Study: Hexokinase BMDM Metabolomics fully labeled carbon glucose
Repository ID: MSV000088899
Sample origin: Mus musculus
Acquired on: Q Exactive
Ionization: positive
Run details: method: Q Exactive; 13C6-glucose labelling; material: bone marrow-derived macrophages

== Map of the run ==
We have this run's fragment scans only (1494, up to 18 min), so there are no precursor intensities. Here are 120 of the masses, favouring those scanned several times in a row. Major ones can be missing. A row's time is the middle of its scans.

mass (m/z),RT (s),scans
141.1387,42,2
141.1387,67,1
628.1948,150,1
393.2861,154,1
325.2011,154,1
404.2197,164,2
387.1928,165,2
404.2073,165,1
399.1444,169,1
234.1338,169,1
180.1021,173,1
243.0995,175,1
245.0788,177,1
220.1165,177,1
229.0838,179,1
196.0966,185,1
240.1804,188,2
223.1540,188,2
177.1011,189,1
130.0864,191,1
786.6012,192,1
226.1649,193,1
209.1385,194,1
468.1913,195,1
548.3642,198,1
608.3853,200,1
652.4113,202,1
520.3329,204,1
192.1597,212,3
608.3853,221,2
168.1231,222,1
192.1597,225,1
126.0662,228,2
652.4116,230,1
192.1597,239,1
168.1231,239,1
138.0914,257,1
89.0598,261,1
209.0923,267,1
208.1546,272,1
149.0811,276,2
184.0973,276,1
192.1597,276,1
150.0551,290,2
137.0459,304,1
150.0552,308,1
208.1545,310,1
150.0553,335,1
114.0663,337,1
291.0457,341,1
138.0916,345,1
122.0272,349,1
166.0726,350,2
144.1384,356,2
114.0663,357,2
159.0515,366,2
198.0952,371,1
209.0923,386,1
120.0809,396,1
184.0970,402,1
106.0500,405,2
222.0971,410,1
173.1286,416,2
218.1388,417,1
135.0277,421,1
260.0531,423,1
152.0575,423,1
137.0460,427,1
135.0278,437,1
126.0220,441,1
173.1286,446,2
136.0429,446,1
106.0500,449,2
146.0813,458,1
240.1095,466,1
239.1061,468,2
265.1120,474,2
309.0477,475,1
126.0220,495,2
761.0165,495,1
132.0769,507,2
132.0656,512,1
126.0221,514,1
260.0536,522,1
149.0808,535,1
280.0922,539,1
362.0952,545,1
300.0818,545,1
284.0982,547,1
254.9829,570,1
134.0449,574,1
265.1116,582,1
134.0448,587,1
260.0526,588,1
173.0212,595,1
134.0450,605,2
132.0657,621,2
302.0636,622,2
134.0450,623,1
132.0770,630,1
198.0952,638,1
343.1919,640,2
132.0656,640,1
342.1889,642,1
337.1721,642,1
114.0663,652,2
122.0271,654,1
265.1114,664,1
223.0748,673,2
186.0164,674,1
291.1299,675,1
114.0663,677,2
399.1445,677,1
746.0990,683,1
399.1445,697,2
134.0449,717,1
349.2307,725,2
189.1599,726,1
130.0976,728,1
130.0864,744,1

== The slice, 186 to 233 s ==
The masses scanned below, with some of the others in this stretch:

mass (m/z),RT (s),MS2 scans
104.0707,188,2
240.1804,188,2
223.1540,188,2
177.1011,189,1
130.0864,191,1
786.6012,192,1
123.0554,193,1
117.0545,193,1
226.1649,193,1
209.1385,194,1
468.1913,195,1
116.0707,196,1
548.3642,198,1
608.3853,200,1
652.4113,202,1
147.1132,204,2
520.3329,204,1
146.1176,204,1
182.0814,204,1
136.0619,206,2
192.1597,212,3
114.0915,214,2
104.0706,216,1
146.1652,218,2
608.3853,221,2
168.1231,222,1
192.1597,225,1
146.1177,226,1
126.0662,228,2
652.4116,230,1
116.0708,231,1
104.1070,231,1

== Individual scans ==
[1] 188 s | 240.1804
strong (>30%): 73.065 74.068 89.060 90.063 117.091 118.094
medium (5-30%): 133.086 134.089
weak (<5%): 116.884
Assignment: Ion formula C10H26NO5+; adduct and structure open. Another ion of the same compound would help confirm this.

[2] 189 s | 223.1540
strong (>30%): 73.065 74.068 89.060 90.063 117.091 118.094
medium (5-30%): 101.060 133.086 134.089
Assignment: [M+H]+ of C10H22O5; best candidate, uncertain: 3,6,9,12-Tetraoxatetradecan-1-ol, CCOCCOCCOCCOCCO. Class: Organooxygen compounds.
Structure candidates for C10H22O5 [M+H]+, most likely first:
- 3,6,9,12-Tetraoxatetradecan-1-ol, CCOCCOCCOCCOCCO (0.64)
- something else (0.36)

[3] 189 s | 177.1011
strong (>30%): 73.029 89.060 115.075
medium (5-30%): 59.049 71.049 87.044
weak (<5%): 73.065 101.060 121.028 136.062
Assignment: Fragments with one fitting formula: 115.075 C6H11O2+, 71.049 C4H7O+, 59.049 C3H7O+.

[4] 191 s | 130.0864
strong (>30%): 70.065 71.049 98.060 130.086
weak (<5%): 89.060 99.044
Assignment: Ion formula C6H12NO2+; adduct and structure open.

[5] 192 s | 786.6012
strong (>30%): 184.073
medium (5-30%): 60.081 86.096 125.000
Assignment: Lipid: PC 36:2 (C44H84NO8P, [M+H]+).

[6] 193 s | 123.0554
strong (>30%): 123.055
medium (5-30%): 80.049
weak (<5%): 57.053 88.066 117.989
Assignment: C6H7N2O+; most likely C6H6N2O as [M+H]+. No structure assigned.
Structure candidates for C6H6N2O [M+H]+, most likely first:
- Nicotinamide, NC(=O)c1cccnc1 (0.48)
- Isonicotinamide, NC(=O)c1ccncc1 (0.10)
- 4H-pyrrolo[1,2-e][1,2,5]oxadiazine, C1=NOc2cccn2C1 (0.08)
- something else (0.34)

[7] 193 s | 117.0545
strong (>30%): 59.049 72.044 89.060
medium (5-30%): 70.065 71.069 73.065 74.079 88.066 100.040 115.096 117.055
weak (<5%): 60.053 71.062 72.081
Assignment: Neutral losses: CO to 89.060, CO2 to 73.065. C5H9O3+; most likely C5H8O3 as [M+H]+. No structure assigned.
Structure candidates for C5H8O3 [M+H]+, most likely first:
- 6-methyl-1,4-dioxan-2-one, CC1COCC(=O)O1 (0.28)
- prop-1-enyl 2-hydroxyacetate, CC=COC(=O)CO (0.05)
- alpha-Ketoisovaleric acid, CC(C)C(=O)C(=O)O (0.05)
- something else (0.62)

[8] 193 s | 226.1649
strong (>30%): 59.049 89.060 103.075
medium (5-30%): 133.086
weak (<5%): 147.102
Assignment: [M+NH4]+ of C9H20O5, probably COCCOCCOCCOCCO. Class: Organooxygen compounds.
Structure candidates for C9H20O5 [M+NH4]+, most likely first:
- COCCOCCOCCOCCO (0.81)
- something else (0.19)

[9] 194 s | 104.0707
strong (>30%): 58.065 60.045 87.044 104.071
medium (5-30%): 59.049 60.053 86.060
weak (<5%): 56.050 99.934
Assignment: C4H10NO2+; most likely C4H9NO2 as [M+H]+. No structure assigned.

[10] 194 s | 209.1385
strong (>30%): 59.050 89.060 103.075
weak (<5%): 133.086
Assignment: Comes out with scan 8, and together they fit one molecule, C9H20O5, as [M+NH4]+ there and [M+H]+ here. [M+H]+ of C9H20O5, probably COCCOCCOCCOCCO. Class: Organooxygen compounds.
Structure candidates for C9H20O5 [M+H]+, most likely first:
- COCCOCCOCCOCCO (0.82)
- something else (0.18)

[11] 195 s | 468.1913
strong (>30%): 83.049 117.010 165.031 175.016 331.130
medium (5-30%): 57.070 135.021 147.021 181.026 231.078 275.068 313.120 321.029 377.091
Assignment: Fragments with one fitting formula: 83.049 C5H7O+, 57.070 C4H9+. Ranked ion formulas (unconfirmed): C19H36NO8P2+, score 0.10.

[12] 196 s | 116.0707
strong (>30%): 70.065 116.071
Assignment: Neutral losses: CH2O2 to 70.065. [M+H]+ of C5H9NO2, probably Proline, O=C(O)C1CCCN1.
Structure candidates for C5H9NO2 [M+H]+, most likely first:
- Proline, O=C(O)C1CCCN1 (0.76)
- 2-(prop-1-enylamino)acetic acid, CC=CNCC(=O)O (0.03)
- something else (0.21)

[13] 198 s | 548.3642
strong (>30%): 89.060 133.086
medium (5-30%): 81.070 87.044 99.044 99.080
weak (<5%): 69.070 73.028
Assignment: C24H54NO12+; most likely C24H50O12 as [M+NH4]+. No structure assigned. Class: Organooxygen compounds.

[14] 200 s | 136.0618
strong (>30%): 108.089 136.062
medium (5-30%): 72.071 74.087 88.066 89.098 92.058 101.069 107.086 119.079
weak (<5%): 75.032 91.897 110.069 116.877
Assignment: Best ion formula, uncertain: C5H6N5+. A better scan would help confirm this.

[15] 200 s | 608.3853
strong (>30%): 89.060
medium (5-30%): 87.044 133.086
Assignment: [M+NH4]+ of C26H54O14: HO-PEG13-OH, OCCOCCOCCOCCOCCOCCOCCOCCOCCOCCOCCOCCOCCO.
Structure candidates for C26H54O14 [M+NH4]+, most likely first:
- HO-PEG13-OH, OCCOCCOCCOCCOCCOCCOCCOCCOCCOCCOCCOCCOCCO (0.97)
- something else (0.03)

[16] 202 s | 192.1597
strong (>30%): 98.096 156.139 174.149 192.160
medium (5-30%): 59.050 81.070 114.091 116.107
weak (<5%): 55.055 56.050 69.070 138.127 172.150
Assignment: Putatively Triisopropanolamine (C9H21NO3, [M+H]+): CC(O)CN(CC(C)O)CC(C)O

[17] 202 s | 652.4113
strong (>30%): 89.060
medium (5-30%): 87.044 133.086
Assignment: [M+NH4]+ of C28H58O15, probably HO-PEG14-OH, OCCOCCOCCOCCOCCOCCOCCOCCOCCOCCOCCOCCOCCOCCO. Class: Organooxygen compounds.
Structure candidates for C28H58O15 [M+NH4]+, most likely first:
- HO-PEG14-OH, OCCOCCOCCOCCOCCOCCOCCOCCOCCOCCOCCOCCOCCOCCO (0.86)
- something else (0.14)

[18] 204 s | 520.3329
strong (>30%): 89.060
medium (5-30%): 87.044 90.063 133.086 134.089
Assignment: Formula C22H46O12, ion [M+NH4]+. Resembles undecaethylene glycol (OCCOCCOCCOCCOCCOCCOCCOCCOCCOCCOCCO) but not peak for peak; possibly an isomer.

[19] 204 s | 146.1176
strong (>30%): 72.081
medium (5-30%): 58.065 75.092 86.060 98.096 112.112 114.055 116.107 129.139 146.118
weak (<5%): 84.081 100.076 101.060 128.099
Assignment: Ion formula C7H16NO2+; adduct and structure open.

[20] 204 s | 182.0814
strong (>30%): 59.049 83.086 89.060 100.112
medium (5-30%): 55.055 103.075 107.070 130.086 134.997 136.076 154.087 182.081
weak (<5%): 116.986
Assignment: Neutral losses: CO to 154.087. Ion formula C9H12NO3+; adduct and structure open.

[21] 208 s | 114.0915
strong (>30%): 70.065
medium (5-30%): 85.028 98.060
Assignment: C6H12NO+; most likely C6H11NO as [M+H]+. No structure assigned.
Structure candidates for C6H11NO [M+H]+, most likely first:
- 2,4,5-trimethyl-2,5-dihydro-1,3-oxazole, CC1=NC(C)OC1C (0.18)
- something else (0.82)

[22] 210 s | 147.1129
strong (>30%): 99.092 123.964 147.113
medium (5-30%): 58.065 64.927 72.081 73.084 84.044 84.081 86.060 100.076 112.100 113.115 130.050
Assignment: Neutral losses: C2H5NO2 to 72.081. Ion formula C6H15N2O2+; adduct and structure open.

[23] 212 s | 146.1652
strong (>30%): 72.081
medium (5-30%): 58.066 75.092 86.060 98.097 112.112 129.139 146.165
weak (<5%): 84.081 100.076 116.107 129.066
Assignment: Putatively spermidine (C7H19N3, [M+H]+): NCCCCNCCCN. Class: Organic nitrogen compounds / Organonitrogen compounds.

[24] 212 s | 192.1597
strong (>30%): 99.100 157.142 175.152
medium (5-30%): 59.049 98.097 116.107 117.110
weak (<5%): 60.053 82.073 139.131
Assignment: Ion formula C9H22NO3+; adduct and structure open. Much of the strong signal is not assigned to this ion.

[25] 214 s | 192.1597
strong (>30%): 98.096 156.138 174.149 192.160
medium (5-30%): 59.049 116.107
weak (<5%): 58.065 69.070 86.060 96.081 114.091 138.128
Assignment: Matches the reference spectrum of Triisopropanolamine. Formula C9H21NO3, ion [M+H]+, structure CC(O)CN(CC(C)O)CC(C)O.

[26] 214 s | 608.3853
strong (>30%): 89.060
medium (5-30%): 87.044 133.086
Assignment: [M+NH4]+ of C26H54O14: HO-PEG13-OH, OCCOCCOCCOCCOCCOCCOCCOCCOCCOCCOCCOCCOCCO. Class: Organooxygen compounds.
Structure candidates for C26H54O14 [M+NH4]+, most likely first:
- HO-PEG13-OH, OCCOCCOCCOCCOCCOCCOCCOCCOCCOCCOCCOCCOCCO (0.96)
- something else (0.04)

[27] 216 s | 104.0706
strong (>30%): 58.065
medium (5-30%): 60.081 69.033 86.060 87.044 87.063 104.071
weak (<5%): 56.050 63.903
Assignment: C4H10NO2+; most likely C4H9NO2 as [M+H]+. No structure assigned.

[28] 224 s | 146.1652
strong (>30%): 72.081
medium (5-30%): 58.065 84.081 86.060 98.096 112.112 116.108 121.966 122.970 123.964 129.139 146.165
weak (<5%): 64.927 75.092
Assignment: spermidine, NCCCCNCCCN or a close isomer (C7H19N3, [M+H]+). Class: Organonitrogen compounds.
Structure candidates for C7H19N3 [M+H]+, most likely first:
- spermidine, NCCCCNCCCN (0.46)
- something else (0.54)

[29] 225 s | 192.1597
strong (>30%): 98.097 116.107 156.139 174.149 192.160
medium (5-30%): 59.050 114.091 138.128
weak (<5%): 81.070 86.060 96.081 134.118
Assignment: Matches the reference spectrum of Triisopropanolamine. Formula C9H21NO3, ion [M+H]+, structure CC(O)CN(CC(C)O)CC(C)O.

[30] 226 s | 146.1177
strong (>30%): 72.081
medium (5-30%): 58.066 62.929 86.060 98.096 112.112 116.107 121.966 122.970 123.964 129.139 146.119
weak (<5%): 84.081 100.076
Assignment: Ion formula C7H16NO2+; adduct and structure open. Class: Carboxylic acids and derivatives.

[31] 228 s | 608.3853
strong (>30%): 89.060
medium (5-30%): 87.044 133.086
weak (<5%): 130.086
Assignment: [M+NH4]+ of C26H54O14: HO-PEG13-OH, OCCOCCOCCOCCOCCOCCOCCOCCOCCOCCOCCOCCOCCO. Class: Organooxygen compounds.
Structure candidates for C26H54O14 [M+NH4]+, most likely first:
- HO-PEG13-OH, OCCOCCOCCOCCOCCOCCOCCOCCOCCOCCOCCOCCOCCO (0.96)
- something else (0.04)

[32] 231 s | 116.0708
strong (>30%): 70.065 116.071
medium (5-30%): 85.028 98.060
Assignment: C5H10NO2+; most likely C5H9NO2 as [M+H]+. No structure assigned.
Structure candidates for C5H9NO2 [M+H]+, most likely first:
- 4-aminopent-4-enoic acid, C=C(N)CCC(=O)O (0.11)
- 6-aminooxan-2-one, NC1CCCC(=O)O1 (0.04)
- Proline, O=C(O)C1CCCN1 (0.03)
- something else (0.82)

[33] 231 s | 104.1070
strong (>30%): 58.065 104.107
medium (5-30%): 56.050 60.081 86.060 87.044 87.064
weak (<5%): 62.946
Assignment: Ion formula C5H14NO+; adduct and structure open. Class: Organonitrogen compounds.

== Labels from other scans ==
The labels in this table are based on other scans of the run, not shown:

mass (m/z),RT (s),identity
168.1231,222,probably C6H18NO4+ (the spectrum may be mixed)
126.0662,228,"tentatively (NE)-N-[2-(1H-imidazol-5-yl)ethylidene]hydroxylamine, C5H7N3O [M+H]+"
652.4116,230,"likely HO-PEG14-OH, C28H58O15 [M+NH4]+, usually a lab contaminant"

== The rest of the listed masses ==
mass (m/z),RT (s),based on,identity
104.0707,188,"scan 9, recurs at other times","probably C4H9NO2 [M+H]+ (perhaps background, or a peak's tail)"
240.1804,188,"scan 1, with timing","probably [M+NH4]+ of the molecule that gives 223.1540 (tentatively 3,6,9,12-Tetraoxatetradecan-1-ol), usually a lab contaminant"
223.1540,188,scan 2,"tentatively 3,6,9,12-Tetraoxatetradecan-1-ol, C10H22O5 [M+H]+, usually a lab contaminant"
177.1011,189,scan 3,unassigned
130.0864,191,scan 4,C6H12NO2+
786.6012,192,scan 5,"PC 36:2, C44H84NO8P [M+H]+"
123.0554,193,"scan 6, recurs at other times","probably C6H6N2O [M+H]+ (perhaps background, or a peak's tail)"
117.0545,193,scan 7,probably C5H8O3 [M+H]+
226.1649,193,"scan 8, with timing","probably [M+NH4]+ of the molecule that gives 209.1385 (likely COCCOCCOCCOCCO), usually a lab contaminant"
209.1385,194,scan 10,"likely COCCOCCOCCOCCO, C9H20O5 [M+H]+, usually a lab contaminant"
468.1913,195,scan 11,unassigned
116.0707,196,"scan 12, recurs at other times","likely Proline, C5H9NO2 [M+H]+ (perhaps background, or a peak's tail)"
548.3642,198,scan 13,probably C24H50O12 [M+NH4]+
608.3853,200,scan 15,"HO-PEG13-OH, C26H54O14 [M+NH4]+, usually a lab contaminant"
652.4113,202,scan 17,"likely HO-PEG14-OH, C28H58O15 [M+NH4]+, usually a lab contaminant"
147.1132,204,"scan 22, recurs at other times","C6H15N2O2+ (perhaps background, or a peak's tail)"
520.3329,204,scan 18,"tentatively undecaethylene glycol or an isomer, C22H46O12 [M+NH4]+, usually a lab contaminant"
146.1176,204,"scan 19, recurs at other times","C7H16NO2+ (perhaps background, or a peak's tail)"
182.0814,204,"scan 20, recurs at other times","C9H12NO3+ (perhaps background, or a peak's tail)"
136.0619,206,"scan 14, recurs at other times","tentatively C5H6N5+ (perhaps background, or a peak's tail)"
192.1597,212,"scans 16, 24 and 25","putatively Triisopropanolamine, C9H21NO3 [M+H]+, usually a lab contaminant"
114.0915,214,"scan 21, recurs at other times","probably C6H11NO [M+H]+ (perhaps background, or a peak's tail)"
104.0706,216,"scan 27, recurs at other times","probably C4H9NO2 [M+H]+ (perhaps background, or a peak's tail)"
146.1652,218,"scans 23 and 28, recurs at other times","putatively spermidine, C7H19N3 [M+H]+ (perhaps background, or a peak's tail)"
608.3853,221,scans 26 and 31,"HO-PEG13-OH, C26H54O14 [M+NH4]+, usually a lab contaminant"
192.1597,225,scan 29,"putatively Triisopropanolamine, C9H21NO3 [M+H]+, usually a lab contaminant"
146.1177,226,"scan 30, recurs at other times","C7H16NO2+ (perhaps background, or a peak's tail)"
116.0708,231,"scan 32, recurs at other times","probably C5H9NO2 [M+H]+ (perhaps background, or a peak's tail)"
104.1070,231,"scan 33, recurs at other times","C5H14NO+ (perhaps background, or a peak's tail)"

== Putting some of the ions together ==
- At 188 s, 2 masses probably come from one molecule, tentatively 3,6,9,12-Tetraoxatetradecan-1-ol (C10H22O5), usually a lab contaminant: 223.1540 [M+H]+ and 240.1804 [M+NH4]+.
- At 194 s, 2 masses probably come from one molecule, likely COCCOCCOCCOCCO (C9H20O5), usually a lab contaminant: 209.1385 [M+H]+ and 226.1649 [M+NH4]+.